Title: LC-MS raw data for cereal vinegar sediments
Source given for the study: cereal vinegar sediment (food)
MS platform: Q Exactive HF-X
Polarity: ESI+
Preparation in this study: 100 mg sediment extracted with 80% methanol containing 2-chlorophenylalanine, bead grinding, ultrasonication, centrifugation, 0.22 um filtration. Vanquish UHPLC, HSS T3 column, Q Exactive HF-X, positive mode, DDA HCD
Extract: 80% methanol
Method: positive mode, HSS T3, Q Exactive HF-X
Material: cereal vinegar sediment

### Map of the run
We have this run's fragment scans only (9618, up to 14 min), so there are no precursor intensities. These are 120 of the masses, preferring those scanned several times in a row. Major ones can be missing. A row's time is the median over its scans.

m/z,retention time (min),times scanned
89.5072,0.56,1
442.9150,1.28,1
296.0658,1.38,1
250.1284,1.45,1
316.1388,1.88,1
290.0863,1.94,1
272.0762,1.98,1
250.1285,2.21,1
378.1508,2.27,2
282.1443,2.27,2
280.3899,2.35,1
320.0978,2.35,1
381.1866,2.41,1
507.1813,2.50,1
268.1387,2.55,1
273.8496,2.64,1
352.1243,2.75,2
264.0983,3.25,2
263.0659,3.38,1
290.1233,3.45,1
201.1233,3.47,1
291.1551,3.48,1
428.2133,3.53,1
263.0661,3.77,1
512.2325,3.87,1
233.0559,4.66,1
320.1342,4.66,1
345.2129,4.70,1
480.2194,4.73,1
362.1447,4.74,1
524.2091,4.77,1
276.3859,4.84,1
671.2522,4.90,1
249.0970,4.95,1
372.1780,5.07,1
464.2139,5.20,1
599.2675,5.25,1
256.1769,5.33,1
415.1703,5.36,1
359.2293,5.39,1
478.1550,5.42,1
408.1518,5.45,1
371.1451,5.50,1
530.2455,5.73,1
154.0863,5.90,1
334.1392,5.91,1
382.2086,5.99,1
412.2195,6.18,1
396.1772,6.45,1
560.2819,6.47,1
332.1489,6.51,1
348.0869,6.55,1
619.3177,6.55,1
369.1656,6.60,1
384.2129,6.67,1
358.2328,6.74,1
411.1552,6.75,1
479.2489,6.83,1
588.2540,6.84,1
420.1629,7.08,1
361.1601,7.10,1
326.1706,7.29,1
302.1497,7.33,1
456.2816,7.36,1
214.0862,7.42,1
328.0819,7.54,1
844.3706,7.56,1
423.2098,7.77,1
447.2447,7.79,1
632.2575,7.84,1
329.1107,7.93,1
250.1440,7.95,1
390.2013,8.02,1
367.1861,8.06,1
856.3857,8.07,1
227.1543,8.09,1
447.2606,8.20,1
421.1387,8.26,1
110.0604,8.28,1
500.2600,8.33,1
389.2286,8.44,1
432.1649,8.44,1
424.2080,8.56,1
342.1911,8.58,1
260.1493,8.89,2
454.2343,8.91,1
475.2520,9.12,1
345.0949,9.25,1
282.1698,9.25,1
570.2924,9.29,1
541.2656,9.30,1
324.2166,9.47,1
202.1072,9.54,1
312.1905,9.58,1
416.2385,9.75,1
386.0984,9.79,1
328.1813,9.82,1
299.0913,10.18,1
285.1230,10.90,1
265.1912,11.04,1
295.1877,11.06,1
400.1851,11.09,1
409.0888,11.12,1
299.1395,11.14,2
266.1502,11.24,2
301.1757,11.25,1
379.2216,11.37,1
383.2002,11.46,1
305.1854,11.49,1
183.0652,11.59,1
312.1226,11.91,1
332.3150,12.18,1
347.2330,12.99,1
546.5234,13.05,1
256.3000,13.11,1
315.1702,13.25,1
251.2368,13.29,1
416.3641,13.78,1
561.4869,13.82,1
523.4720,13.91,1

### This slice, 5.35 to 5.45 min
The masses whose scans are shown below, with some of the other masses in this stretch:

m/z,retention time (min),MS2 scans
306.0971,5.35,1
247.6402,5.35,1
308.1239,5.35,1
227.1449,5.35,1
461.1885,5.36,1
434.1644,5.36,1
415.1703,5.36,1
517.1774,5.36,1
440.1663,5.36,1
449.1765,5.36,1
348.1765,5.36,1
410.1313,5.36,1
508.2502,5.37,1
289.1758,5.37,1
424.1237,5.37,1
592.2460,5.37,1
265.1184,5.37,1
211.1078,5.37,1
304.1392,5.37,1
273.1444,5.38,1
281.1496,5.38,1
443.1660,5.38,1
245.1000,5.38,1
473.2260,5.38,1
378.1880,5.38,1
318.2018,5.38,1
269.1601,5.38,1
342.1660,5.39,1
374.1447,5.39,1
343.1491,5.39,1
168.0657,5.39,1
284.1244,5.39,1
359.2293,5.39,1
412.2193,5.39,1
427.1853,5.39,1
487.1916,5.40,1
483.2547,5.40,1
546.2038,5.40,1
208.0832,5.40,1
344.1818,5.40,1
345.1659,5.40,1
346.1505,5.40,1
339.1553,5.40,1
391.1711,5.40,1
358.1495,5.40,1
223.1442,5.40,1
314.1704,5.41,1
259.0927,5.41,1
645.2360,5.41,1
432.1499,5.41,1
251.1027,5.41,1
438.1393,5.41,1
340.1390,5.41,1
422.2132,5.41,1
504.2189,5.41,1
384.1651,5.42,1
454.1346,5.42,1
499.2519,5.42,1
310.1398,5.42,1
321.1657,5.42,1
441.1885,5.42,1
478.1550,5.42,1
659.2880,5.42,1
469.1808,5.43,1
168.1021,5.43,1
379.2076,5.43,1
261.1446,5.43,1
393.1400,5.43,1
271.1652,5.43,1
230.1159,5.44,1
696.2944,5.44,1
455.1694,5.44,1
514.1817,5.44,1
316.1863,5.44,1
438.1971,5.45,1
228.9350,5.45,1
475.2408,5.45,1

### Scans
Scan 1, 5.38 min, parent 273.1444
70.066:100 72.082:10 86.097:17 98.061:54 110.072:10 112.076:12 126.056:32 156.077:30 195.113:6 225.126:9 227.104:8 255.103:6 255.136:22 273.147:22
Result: Composition C12H21N2O5+; not identified further. Confidence 0.96.
Peaks:
- m/z 273.147 precursor
- m/z 227.104 C10H15N2O4+ (loss of C2H6O)
- m/z 195.113 C10H15N2O2+ (loss of C2H6O3)
- m/z 126.056 C6H8NO2+
- m/z 112.076 C6H10NO+
- m/z 98.061 C5H8NO+
- m/z 86.097 C5H12N+
- m/z 72.082 C4H10N+
- m/z 70.066 C4H8N+

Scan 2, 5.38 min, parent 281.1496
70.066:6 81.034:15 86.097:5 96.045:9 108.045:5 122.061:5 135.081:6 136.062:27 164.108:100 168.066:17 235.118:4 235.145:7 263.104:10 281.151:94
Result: Composition C14H21N2O4+; not identified further. Confidence 0.98. Likely class: Carboxylic acids and derivatives.
Peaks:
- m/z 281.151 precursor
- m/z 235.145 C13H19N2O2+ (loss of CH2O2)
- m/z 168.066 C8H10NO3+
- m/z 164.108 C10H14NO+
- m/z 135.081 C9H11O+
- m/z 122.061 C7H8NO+
- m/z 108.045 C6H6NO+
- m/z 96.045 C5H6NO+
- m/z 86.097 C5H12N+
- m/z 81.034 C5H5O+
- m/z 70.066 C4H8N+

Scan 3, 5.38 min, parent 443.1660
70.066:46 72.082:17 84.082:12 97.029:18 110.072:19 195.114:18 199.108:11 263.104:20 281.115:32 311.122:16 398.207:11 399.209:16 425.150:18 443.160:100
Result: Candidate ion formulas, none certain: C19H27N2O10+, score 0.32. Neutral losses: C6H10O5 to 281.115, C6H12O6 to 263.104. Small ions: 110.072 C5H8N3+, 97.029 C5H5O2+, 84.082 C5H10N+, 72.082 C4H10N+, 70.066 C4H8N+. Possible markers: 110.072 (histidine immonium), 84.082 (lysine or pipecolate immonium), 70.066 (proline immonium).

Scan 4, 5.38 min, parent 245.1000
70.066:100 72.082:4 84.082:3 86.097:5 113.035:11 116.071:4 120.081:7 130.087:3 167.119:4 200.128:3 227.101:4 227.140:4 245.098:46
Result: Small ions: 120.081 C8H10N+, 113.035 C4H5N2O2+, 86.097 C5H12N+, 70.066 C4H8N+. Possible markers: 70.066 (proline immonium).

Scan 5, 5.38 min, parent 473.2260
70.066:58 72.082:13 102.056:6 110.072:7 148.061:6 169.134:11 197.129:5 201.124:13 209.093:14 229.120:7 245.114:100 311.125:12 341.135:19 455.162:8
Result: Tentative composition C20H33N4O9+. This spectrum alone may not be enough to confirm it. Confidence 0.62.
Peaks:
- m/z 341.135 C15H21N2O7+
- m/z 311.125 C14H19N2O6+
- m/z 245.114 C10H17N2O5+
- m/z 229.120 C10H17N2O4+
- m/z 209.093 C10H13N2O3+
- m/z 201.124 C9H17N2O3+
- m/z 197.129 C10H17N2O2+
- m/z 169.134 C9H17N2O+
- m/z 148.061 C5H10NO4+
- m/z 110.072 C5H8N3+
- m/z 102.056 C4H8NO2+
- m/z 72.082 C4H10N+
- m/z 70.066 C4H8N+

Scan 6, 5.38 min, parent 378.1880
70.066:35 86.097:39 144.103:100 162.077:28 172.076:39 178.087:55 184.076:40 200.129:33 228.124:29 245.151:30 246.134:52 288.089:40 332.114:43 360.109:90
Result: Small ions: 162.077 C6H12NO4+, 144.103 C7H14NO2+, 86.097 C5H12N+, 70.066 C4H8N+. Possible markers: 86.097 (leucine or isoleucine immonium), 70.066 (proline immonium).

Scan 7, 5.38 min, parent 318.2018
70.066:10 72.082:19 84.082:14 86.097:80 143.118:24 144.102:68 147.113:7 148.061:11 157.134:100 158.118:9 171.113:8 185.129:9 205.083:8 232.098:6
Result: C14H28N3O5+; most likely C14H27N3O5 as [M+H]+. No structure assigned. This scan alone may not settle the call. Confidence 0.88.
Peaks:
- m/z 205.083 C7H13N2O5+
- m/z 185.129 C9H17N2O2+
- m/z 171.113 C8H15N2O2+
- m/z 158.118 C8H16NO2+
- m/z 157.134 C8H17N2O+
- m/z 148.061 C5H10NO4+
- m/z 147.113 C6H15N2O2+
- m/z 144.102 C7H14NO2+
- m/z 143.118 C7H15N2O+
- m/z 86.097 C5H12N+
- m/z 84.082 C5H10N+
- m/z 72.082 C4H10N+
- m/z 70.066 C4H8N+

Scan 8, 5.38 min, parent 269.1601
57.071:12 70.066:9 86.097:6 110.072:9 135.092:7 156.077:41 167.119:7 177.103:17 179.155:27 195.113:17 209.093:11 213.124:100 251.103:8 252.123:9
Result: Candidate ion formulas, none certain: C12H21N4O3+, score 0.66. Top candidate: [M+H]+ of C12H20N4O3. Assuming C12H21N4O3+: fragment formulas: 213.124 C10H17N2O3+, 209.093 C10H13N2O3+, 195.113 C10H15N2O2+, 179.155 C11H19N2+, 177.103 C10H13N2O+, 167.119 C9H15N2O+, 156.077 C6H10N3O2+, 135.092 C8H11N2+, 110.072 C5H8N3+, 86.097 C5H12N+, 70.066 C4H8N+, 57.071 C4H9+.

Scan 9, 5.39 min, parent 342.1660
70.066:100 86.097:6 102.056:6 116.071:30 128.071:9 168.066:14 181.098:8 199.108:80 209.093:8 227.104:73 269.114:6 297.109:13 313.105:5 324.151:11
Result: Composition C15H24N3O6+; not identified further. Confidence 1.00. Likely class: Polypeptides.
Peaks:
- m/z 297.109 C13H17N2O6+ (loss of C2H7N)
- m/z 269.114 C12H17N2O5+ (loss of C3H7NO)
- m/z 227.104 C10H15N2O4+
- m/z 209.093 C10H13N2O3+
- m/z 199.108 C9H15N2O3+
- m/z 181.098 C9H13N2O2+
- m/z 168.066 C8H10NO3+
- m/z 128.071 C6H10NO2+
- m/z 116.071 C5H10NO2+
- m/z 102.056 C4H8NO2+
- m/z 86.097 C5H12N+
- m/z 70.066 C4H8N+

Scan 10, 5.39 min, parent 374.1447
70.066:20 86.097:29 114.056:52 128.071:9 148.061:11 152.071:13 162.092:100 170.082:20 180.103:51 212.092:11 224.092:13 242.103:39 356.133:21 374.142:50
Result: C16H24NO9+; most likely C16H23NO9 as [M+H]+. No structure assigned. Confidence 0.84.
Peaks:
- m/z 242.103 C11H16NO5+
- m/z 224.092 C11H14NO4+
- m/z 212.092 C10H14NO4+
- m/z 180.103 C10H14NO2+
- m/z 170.082 C8H12NO3+
- m/z 162.092 C10H12NO+
- m/z 152.071 C8H10NO2+
- m/z 148.061 C5H10NO4+
- m/z 128.071 C6H10NO2+
- m/z 114.056 C5H8NO2+
- m/z 86.097 C5H12N+
- m/z 70.066 C4H8N+

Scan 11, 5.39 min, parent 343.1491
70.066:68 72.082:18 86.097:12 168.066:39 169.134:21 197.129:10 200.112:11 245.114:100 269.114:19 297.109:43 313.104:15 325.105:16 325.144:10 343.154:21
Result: Tentative composition C15H23N2O7+. Another ion of the same compound would help confirm this. Confidence 0.52.
Peaks:
- m/z 343.154 precursor
- m/z 313.104 C13H17N2O7+ (loss of C2H6)
- m/z 297.109 C13H17N2O6+ (loss of C2H6O)
- m/z 269.114 C12H17N2O5+ (loss of C3H6O2)
- m/z 245.114 C10H17N2O5+ (loss of C5H6O2)
- m/z 197.129 C10H17N2O2+
- m/z 169.134 C9H17N2O+
- m/z 168.066 C8H10NO3+
- m/z 86.097 C5H12N+
- m/z 72.082 C4H10N+
- m/z 70.066 C4H8N+

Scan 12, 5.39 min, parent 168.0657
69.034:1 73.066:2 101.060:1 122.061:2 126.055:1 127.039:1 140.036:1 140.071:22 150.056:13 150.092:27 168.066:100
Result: Composition C8H10NO3+; not identified further. Confidence 1.00.
Peaks:
- m/z 168.066 precursor
- m/z 150.056 C8H8NO2+ (loss of H2O)
- m/z 140.071 C7H10NO2+ (loss of CO)
- m/z 140.036 C6H6NO3+ (loss of C2H4)
- m/z 126.055 C6H8NO2+ (loss of C2H2O)
- m/z 122.061 C7H8NO+ (loss of CH2O2)
- m/z 101.060 C5H9O2+ (loss of C3HNO)
- m/z 69.034 C4H5O+ (loss of C4H5NO2)

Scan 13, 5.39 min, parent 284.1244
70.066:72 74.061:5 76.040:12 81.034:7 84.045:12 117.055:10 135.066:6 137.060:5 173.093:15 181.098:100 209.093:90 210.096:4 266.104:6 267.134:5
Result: C12H18N3O5+; most likely C12H17N3O5 as [M+H]+. No structure assigned. Confidence 0.87.
Possible structures for C12H17N3O5 [M+H]+ (probability):
- O=C(O)CNC(=O)C1CCCN1C(=O)C1CCC(=O)N1 (in silico) (16%)
- O=C1CCC(C(=O)NCC(=O)N2CCCC2C(=O)O)N1 (6%)
- something else (78%)
Peaks:
- m/z 209.093 C10H13N2O3+ (loss of C2H5NO2)
- m/z 181.098 C9H13N2O2+
- m/z 173.093 C7H13N2O3+
- m/z 137.060 C8H9O2+
- m/z 135.066 C5H11O4+
- m/z 117.055 C5H9O3+
- m/z 84.045 C4H6NO+
- m/z 81.034 C5H5O+
- m/z 76.040 C2H6NO2+
- m/z 74.061 C3H8NO+
- m/z 70.066 C4H8N+

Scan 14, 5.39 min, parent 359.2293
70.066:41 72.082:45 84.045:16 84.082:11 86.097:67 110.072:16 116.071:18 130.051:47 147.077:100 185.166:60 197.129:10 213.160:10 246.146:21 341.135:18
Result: Tentatively Leu-Val-Gln, CC(C)CC(N)C(=O)NC(C(=O)NC(CCC(N)=O)C(=O)O)C(C)C or a related isomer (C16H30N4O5, [M+H]+). Confidence 0.51.
Peaks:
- m/z 246.146 C10H20N3O4+
- m/z 213.160 C11H21N2O2+
- m/z 197.129 C10H17N2O2+
- m/z 185.166 C10H21N2O+
- m/z 147.077 C5H11N2O3+
- m/z 130.051 C5H8NO3+
- m/z 116.071 C5H10NO2+
- m/z 110.072 C5H8N3+
- m/z 86.097 C5H12N+
- m/z 84.082 C5H10N+
- m/z 84.045 C4H6NO+
- m/z 72.082 C4H10N+
- m/z 70.066 C4H8N+

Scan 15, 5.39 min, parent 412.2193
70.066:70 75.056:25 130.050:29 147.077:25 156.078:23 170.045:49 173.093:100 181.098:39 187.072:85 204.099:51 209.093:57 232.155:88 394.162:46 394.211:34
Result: Candidate ion formulas, none certain: C18H30N5O6+, score 0.48. Neutral losses: H2O to 394.211. Small ions: 173.093 C7H13N2O3+, 156.078 C6H10N3O2+, 147.077 C5H11N2O3+, 130.050 C5H8NO3+, 75.056 C2H7N2O+, 70.066 C4H8N+. Possible markers: 70.066 (proline immonium).

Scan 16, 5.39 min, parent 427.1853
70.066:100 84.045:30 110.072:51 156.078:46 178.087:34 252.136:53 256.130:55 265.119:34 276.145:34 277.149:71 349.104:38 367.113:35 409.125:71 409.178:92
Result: Neutral losses: H2O to 409.178. Small ions: 156.078 C6H10N3O2+, 110.072 C5H8N3+, 84.045 C4H6NO+, 70.066 C4H8N+. Possible markers: 110.072 (histidine immonium), 84.045 (glutamate or glutamine fragment), 70.066 (proline immonium).

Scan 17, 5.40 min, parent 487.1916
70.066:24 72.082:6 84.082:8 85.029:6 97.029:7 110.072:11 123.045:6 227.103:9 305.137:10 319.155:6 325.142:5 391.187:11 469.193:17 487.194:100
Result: Small ions: 123.045 C7H7O2+, 110.072 C5H8N3+, 97.029 C5H5O2+, 85.029 C4H5O2+, 84.082 C5H10N+, 72.082 C4H10N+, 70.066 C4H8N+. Possible markers: 110.072 (histidine immonium), 84.082 (lysine or pipecolate immonium), 70.066 (proline immonium).

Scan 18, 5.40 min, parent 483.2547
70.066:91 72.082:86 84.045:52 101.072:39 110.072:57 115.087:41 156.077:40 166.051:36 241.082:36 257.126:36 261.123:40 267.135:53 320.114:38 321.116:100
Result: Small ions: 156.077 C6H10N3O2+, 115.087 C5H11N2O+, 110.072 C5H8N3+, 101.072 C4H9N2O+, 84.045 C4H6NO+, 72.082 C4H10N+, 70.066 C4H8N+. Possible markers: 110.072 (histidine immonium), 84.045 (glutamate or glutamine fragment), 70.066 (proline immonium).

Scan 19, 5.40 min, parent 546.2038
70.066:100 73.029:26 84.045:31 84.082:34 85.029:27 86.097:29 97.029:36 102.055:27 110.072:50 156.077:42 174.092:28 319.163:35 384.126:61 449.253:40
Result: Candidate ion formulas, none certain: C21H32N5O12+, score 0.40. Small ions: 156.077 C6H10N3O2+, 110.072 C5H8N3+, 102.055 C4H8NO2+, 97.029 C5H5O2+, 86.097 C5H12N+, 85.029 C4H5O2+, 84.082 C5H10N+, 84.045 C4H6NO+, 73.029 C3H5O2+, 70.066 C4H8N+. Possible markers: 110.072 (histidine immonium), 86.097 (leucine or isoleucine immonium), 84.082 (lysine or pipecolate immonium).

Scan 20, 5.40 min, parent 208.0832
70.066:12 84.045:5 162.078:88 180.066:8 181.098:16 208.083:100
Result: Ion C8H10N5O2+; neutral C8H9N5O2, RDBE 7; structure open.
Peaks:
- m/z 208.083 precursor
- m/z 162.078 C7H8N5+ (loss of CH2O2)
- m/z 84.045 C4H6NO+
- m/z 70.066 C4H8N+

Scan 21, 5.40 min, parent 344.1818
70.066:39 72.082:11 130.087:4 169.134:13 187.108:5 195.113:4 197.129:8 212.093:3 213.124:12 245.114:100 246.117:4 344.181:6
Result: Composition C15H26N3O6+; not identified further. Confidence 1.00. Likely class: Polypeptides.
Peaks:
- m/z 344.181 precursor
- m/z 245.114 C10H17N2O5+ (loss of C5H9NO)
- m/z 213.124 C10H17N2O3+
- m/z 197.129 C10H17N2O2+
- m/z 187.108 C8H15N2O3+
- m/z 169.134 C9H17N2O+
- m/z 72.082 C4H10N+
- m/z 70.066 C4H8N+

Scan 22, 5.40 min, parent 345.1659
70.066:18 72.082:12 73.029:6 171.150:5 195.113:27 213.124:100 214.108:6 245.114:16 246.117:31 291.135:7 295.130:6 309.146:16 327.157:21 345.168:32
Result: Neutral losses: H2O to 327.157, 2 H2O to 309.146, C5H8O4 to 213.124. Small ions: 171.150 C9H19N2O+, 73.029 C3H5O2+, 72.082 C4H10N+, 70.066 C4H8N+. Possible markers: 70.066 (proline immonium).

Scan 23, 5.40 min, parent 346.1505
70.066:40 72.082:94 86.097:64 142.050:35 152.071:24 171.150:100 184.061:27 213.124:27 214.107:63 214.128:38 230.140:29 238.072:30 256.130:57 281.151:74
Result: Candidate ion formulas, none certain: C16H20N5O4+, score 0.43. Small ions: 171.150 C9H19N2O+, 152.071 C8H10NO2+, 142.050 C6H8NO3+, 86.097 C5H12N+, 72.082 C4H10N+, 70.066 C4H8N+. Possible markers: 86.097 (leucine or isoleucine immonium), 70.066 (proline immonium).

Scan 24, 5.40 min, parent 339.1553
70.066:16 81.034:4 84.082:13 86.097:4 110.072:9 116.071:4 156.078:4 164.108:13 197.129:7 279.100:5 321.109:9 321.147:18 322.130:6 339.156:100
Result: Tentative composition C16H23N2O6+. This scan alone may not settle the call. Confidence 0.72.
Peaks:
- m/z 339.156 precursor
- m/z 322.130 C16H20NO6+ (loss of NH3)
- m/z 321.147 C16H21N2O5+ (loss of H2O)
- m/z 279.100 C13H15N2O5+ (loss of C3H8O)
- m/z 197.129 C10H17N2O2+
- m/z 164.108 C10H14NO+
- m/z 116.071 C5H10NO2+
- m/z 86.097 C5H12N+
- m/z 84.082 C5H10N+
- m/z 81.034 C5H5O+
- m/z 70.066 C4H8N+

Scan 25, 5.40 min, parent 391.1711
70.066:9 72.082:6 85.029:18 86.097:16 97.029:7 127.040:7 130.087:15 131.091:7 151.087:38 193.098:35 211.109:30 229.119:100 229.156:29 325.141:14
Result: C16H27N2O9+; most likely C16H26N2O9 as [M+H]+. No structure assigned. Confidence 0.97.
Peaks:
- m/z 325.141 C15H21N2O6+
- m/z 229.156 C11H21N2O3+
- m/z 229.119 C10H17N2O4+
- m/z 211.109 C10H15N2O3+
- m/z 193.098 C10H13N2O2+
- m/z 151.087 C8H11N2O+
- m/z 130.087 C6H12NO2+
- m/z 127.040 C6H7O3+
- m/z 97.029 C5H5O2+
- m/z 86.097 C5H12N+
- m/z 85.029 C4H5O2+
- m/z 72.082 C4H10N+
- m/z 70.066 C4H8N+

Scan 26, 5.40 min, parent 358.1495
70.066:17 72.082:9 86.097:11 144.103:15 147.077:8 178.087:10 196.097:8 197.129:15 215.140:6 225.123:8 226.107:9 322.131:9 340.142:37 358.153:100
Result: Tentative composition C16H24NO8+. Another ion of the same compound would help confirm this. Confidence 0.71.
Peaks:
- m/z 358.153 precursor
- m/z 340.142 C16H22NO7+ (loss of H2O)
- m/z 322.131 C16H20NO6+ (loss of 2 H2O)
- m/z 196.097 C10H14NO3+
- m/z 178.087 C10H12NO2+
- m/z 144.103 C7H14NO2+
- m/z 86.097 C5H12N+
- m/z 72.082 C4H10N+
- m/z 70.066 C4H8N+

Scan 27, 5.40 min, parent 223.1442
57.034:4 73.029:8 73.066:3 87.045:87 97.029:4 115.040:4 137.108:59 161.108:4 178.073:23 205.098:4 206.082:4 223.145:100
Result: Composition C12H19N2O2+; not identified further. Confidence 0.97.
Peaks:
- m/z 223.145 precursor
- m/z 161.108 C10H13N2+ (loss of C2H6O2)
- m/z 137.108 C8H13N2+ (loss of C4H6O2)
- m/z 97.029 C5H5O2+
- m/z 87.045 C4H7O2+
- m/z 73.029 C3H5O2+
- m/z 57.034 C3H5O+

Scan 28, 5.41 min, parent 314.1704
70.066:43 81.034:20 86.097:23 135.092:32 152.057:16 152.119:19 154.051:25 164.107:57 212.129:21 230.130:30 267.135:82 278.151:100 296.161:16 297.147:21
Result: Tentative composition C14H24N3O5+. Confidence 0.81.
Peaks:
- m/z 297.147 C14H21N2O5+ (loss of NH3)
- m/z 296.161 C14H22N3O4+ (loss of H2O)
- m/z 278.151 C14H20N3O3+ (loss of 2 H2O)
- m/z 267.135 C13H19N2O4+ (loss of CH5NO)
- m/z 230.130 C13H16N3O+
- m/z 212.129 C11H18NO3+
- m/z 164.107 C10H14NO+
- m/z 154.051 C7H8NO3+
- m/z 152.119 C8H14N3+
- m/z 135.092 C8H11N2+
- m/z 86.097 C5H12N+
- m/z 81.034 C5H5O+
- m/z 70.066 C4H8N+

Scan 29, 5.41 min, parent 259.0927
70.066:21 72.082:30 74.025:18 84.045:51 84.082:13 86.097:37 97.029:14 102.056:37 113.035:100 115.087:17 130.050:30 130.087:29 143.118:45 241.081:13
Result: Composition C10H15N2O6+; not identified further. Confidence 0.97.
Peaks:
- m/z 143.118 C7H15N2O+
- m/z 130.087 C6H12NO2+
- m/z 130.050 C5H8NO3+
- m/z 115.087 C5H11N2O+
- m/z 113.035 C4H5N2O2+
- m/z 102.056 C4H8NO2+
- m/z 97.029 C5H5O2+
- m/z 86.097 C5H12N+
- m/z 84.082 C5H10N+
- m/z 84.045 C4H6NO+
- m/z 74.025 C2H4NO2+
- m/z 72.082 C4H10N+
- m/z 70.066 C4H8N+

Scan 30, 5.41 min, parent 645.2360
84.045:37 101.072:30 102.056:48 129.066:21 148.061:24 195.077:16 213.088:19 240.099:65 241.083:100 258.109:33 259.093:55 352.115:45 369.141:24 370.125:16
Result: C25H37N6O14+; most likely C25H36N6O14 as [M+H]+. No structure assigned. Confidence 0.85.
Peaks:
- m/z 259.093 C10H15N2O6+
- m/z 258.109 C10H16N3O5+
- m/z 241.083 C10H13N2O5+
- m/z 240.099 C10H14N3O4+
- m/z 213.088 C9H13N2O4+
- m/z 195.077 C9H11N2O3+
- m/z 148.061 C5H10NO4+
- m/z 129.066 C5H9N2O2+
- m/z 102.056 C4H8NO2+
- m/z 101.072 C4H9N2O+
- m/z 84.045 C4H6NO+

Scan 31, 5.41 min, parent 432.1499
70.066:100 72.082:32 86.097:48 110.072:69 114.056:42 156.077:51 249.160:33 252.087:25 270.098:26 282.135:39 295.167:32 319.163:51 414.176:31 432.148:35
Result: Neutral losses: C6H10O5 to 270.098, C6H12O6 to 252.087. Small ions: 156.077 C6H10N3O2+, 114.056 C5H8NO2+, 110.072 C5H8N3+, 86.097 C5H12N+, 72.082 C4H10N+, 70.066 C4H8N+. Possible markers: 110.072 (histidine immonium), 86.097 (leucine or isoleucine immonium), 70.066 (proline immonium).

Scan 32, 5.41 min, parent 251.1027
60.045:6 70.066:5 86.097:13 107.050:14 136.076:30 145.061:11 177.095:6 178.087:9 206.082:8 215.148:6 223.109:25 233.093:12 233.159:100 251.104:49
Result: Tentative composition C12H15N2O4+.

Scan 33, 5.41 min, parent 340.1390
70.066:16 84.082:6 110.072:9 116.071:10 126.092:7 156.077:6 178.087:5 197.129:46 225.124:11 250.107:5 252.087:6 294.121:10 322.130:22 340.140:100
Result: Tentative composition C16H22NO7+.

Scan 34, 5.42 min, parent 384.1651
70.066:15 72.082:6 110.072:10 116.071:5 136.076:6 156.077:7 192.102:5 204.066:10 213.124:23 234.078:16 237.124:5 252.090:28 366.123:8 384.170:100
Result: Small ions: 156.077 C6H10N3O2+, 136.076 C8H10NO+, 116.071 C5H10NO2+, 110.072 C5H8N3+, 72.082 C4H10N+, 70.066 C4H8N+. Possible markers: 136.076 (tyrosine immonium), 110.072 (histidine immonium), 70.066 (proline immonium).

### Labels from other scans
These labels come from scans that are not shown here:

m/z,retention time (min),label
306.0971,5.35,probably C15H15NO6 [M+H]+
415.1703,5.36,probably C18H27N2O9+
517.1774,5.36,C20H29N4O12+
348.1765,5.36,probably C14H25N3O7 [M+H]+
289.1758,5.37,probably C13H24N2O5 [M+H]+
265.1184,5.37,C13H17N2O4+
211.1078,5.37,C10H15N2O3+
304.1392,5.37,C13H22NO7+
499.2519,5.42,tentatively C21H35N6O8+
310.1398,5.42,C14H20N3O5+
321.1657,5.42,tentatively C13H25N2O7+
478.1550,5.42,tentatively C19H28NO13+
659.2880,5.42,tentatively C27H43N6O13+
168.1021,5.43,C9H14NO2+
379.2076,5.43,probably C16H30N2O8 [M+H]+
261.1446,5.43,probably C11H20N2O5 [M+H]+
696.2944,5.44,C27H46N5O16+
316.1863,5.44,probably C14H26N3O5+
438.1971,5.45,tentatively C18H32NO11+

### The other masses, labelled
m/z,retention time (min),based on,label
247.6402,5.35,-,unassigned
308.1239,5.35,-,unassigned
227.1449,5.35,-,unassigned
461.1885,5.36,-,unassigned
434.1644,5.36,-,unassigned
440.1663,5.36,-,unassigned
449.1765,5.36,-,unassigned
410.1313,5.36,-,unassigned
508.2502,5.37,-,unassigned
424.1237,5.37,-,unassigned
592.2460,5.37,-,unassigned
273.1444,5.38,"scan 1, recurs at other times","C12H21N2O5+ (perhaps background, or a peak's tail)"
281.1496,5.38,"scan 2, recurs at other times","C14H21N2O4+ (perhaps background, or a peak's tail)"
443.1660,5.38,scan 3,unassigned
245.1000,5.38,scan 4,unassigned
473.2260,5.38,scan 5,tentatively C20H33N4O9+
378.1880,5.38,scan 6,unassigned
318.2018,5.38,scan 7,probably C14H27N3O5 [M+H]+
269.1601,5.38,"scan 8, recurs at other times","unassigned (perhaps background, or a peak's tail)"
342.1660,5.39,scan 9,C15H24N3O6+
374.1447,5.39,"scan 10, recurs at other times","probably C16H23NO9 [M+H]+ (perhaps background, or a peak's tail)"
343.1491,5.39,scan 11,tentatively C15H23N2O7+
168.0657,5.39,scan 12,C8H10NO3+
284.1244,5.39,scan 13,probably C12H17N3O5 [M+H]+
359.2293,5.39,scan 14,"tentatively Leu-Val-Gln or an isomer, C16H30N4O5 [M+H]+"
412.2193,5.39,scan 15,unassigned
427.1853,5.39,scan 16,unassigned
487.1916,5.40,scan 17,unassigned
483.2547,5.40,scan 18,unassigned
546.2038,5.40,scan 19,unassigned
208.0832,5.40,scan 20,C8H10N5O2+
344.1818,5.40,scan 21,C15H26N3O6+
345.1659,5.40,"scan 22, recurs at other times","unassigned (perhaps background, or a peak's tail)"
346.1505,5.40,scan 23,unassigned
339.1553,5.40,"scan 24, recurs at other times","tentatively C16H23N2O6+ (perhaps background, or a peak's tail)"
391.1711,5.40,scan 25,probably C16H26N2O9 [M+H]+
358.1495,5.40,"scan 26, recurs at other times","tentatively C16H24NO8+ (perhaps background, or a peak's tail)"
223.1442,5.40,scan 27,C12H19N2O2+
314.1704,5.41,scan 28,tentatively C14H24N3O5+
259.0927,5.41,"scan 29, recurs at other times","C10H15N2O6+ (perhaps background, or a peak's tail)"
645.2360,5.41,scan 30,probably C25H36N6O14 [M+H]+
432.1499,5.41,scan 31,unassigned
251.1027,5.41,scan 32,tentatively C12H15N2O4+
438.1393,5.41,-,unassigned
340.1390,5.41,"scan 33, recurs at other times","tentatively C16H22NO7+ (perhaps background, or a peak's tail)"
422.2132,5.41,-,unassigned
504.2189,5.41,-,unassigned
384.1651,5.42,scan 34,unassigned
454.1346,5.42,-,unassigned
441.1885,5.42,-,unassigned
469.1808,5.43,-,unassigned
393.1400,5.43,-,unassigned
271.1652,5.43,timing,probably [M+H-H2O]+ of the molecule that gives 289.1758 (C13H24N2O5)
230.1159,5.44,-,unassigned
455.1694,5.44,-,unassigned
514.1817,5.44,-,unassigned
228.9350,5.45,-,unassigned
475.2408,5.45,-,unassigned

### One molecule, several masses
- At 5.37 min, 2 masses probably come from one molecule, C13H24N2O5: 289.1758 [M+H]+ and 271.1652 [M+H-H2O]+.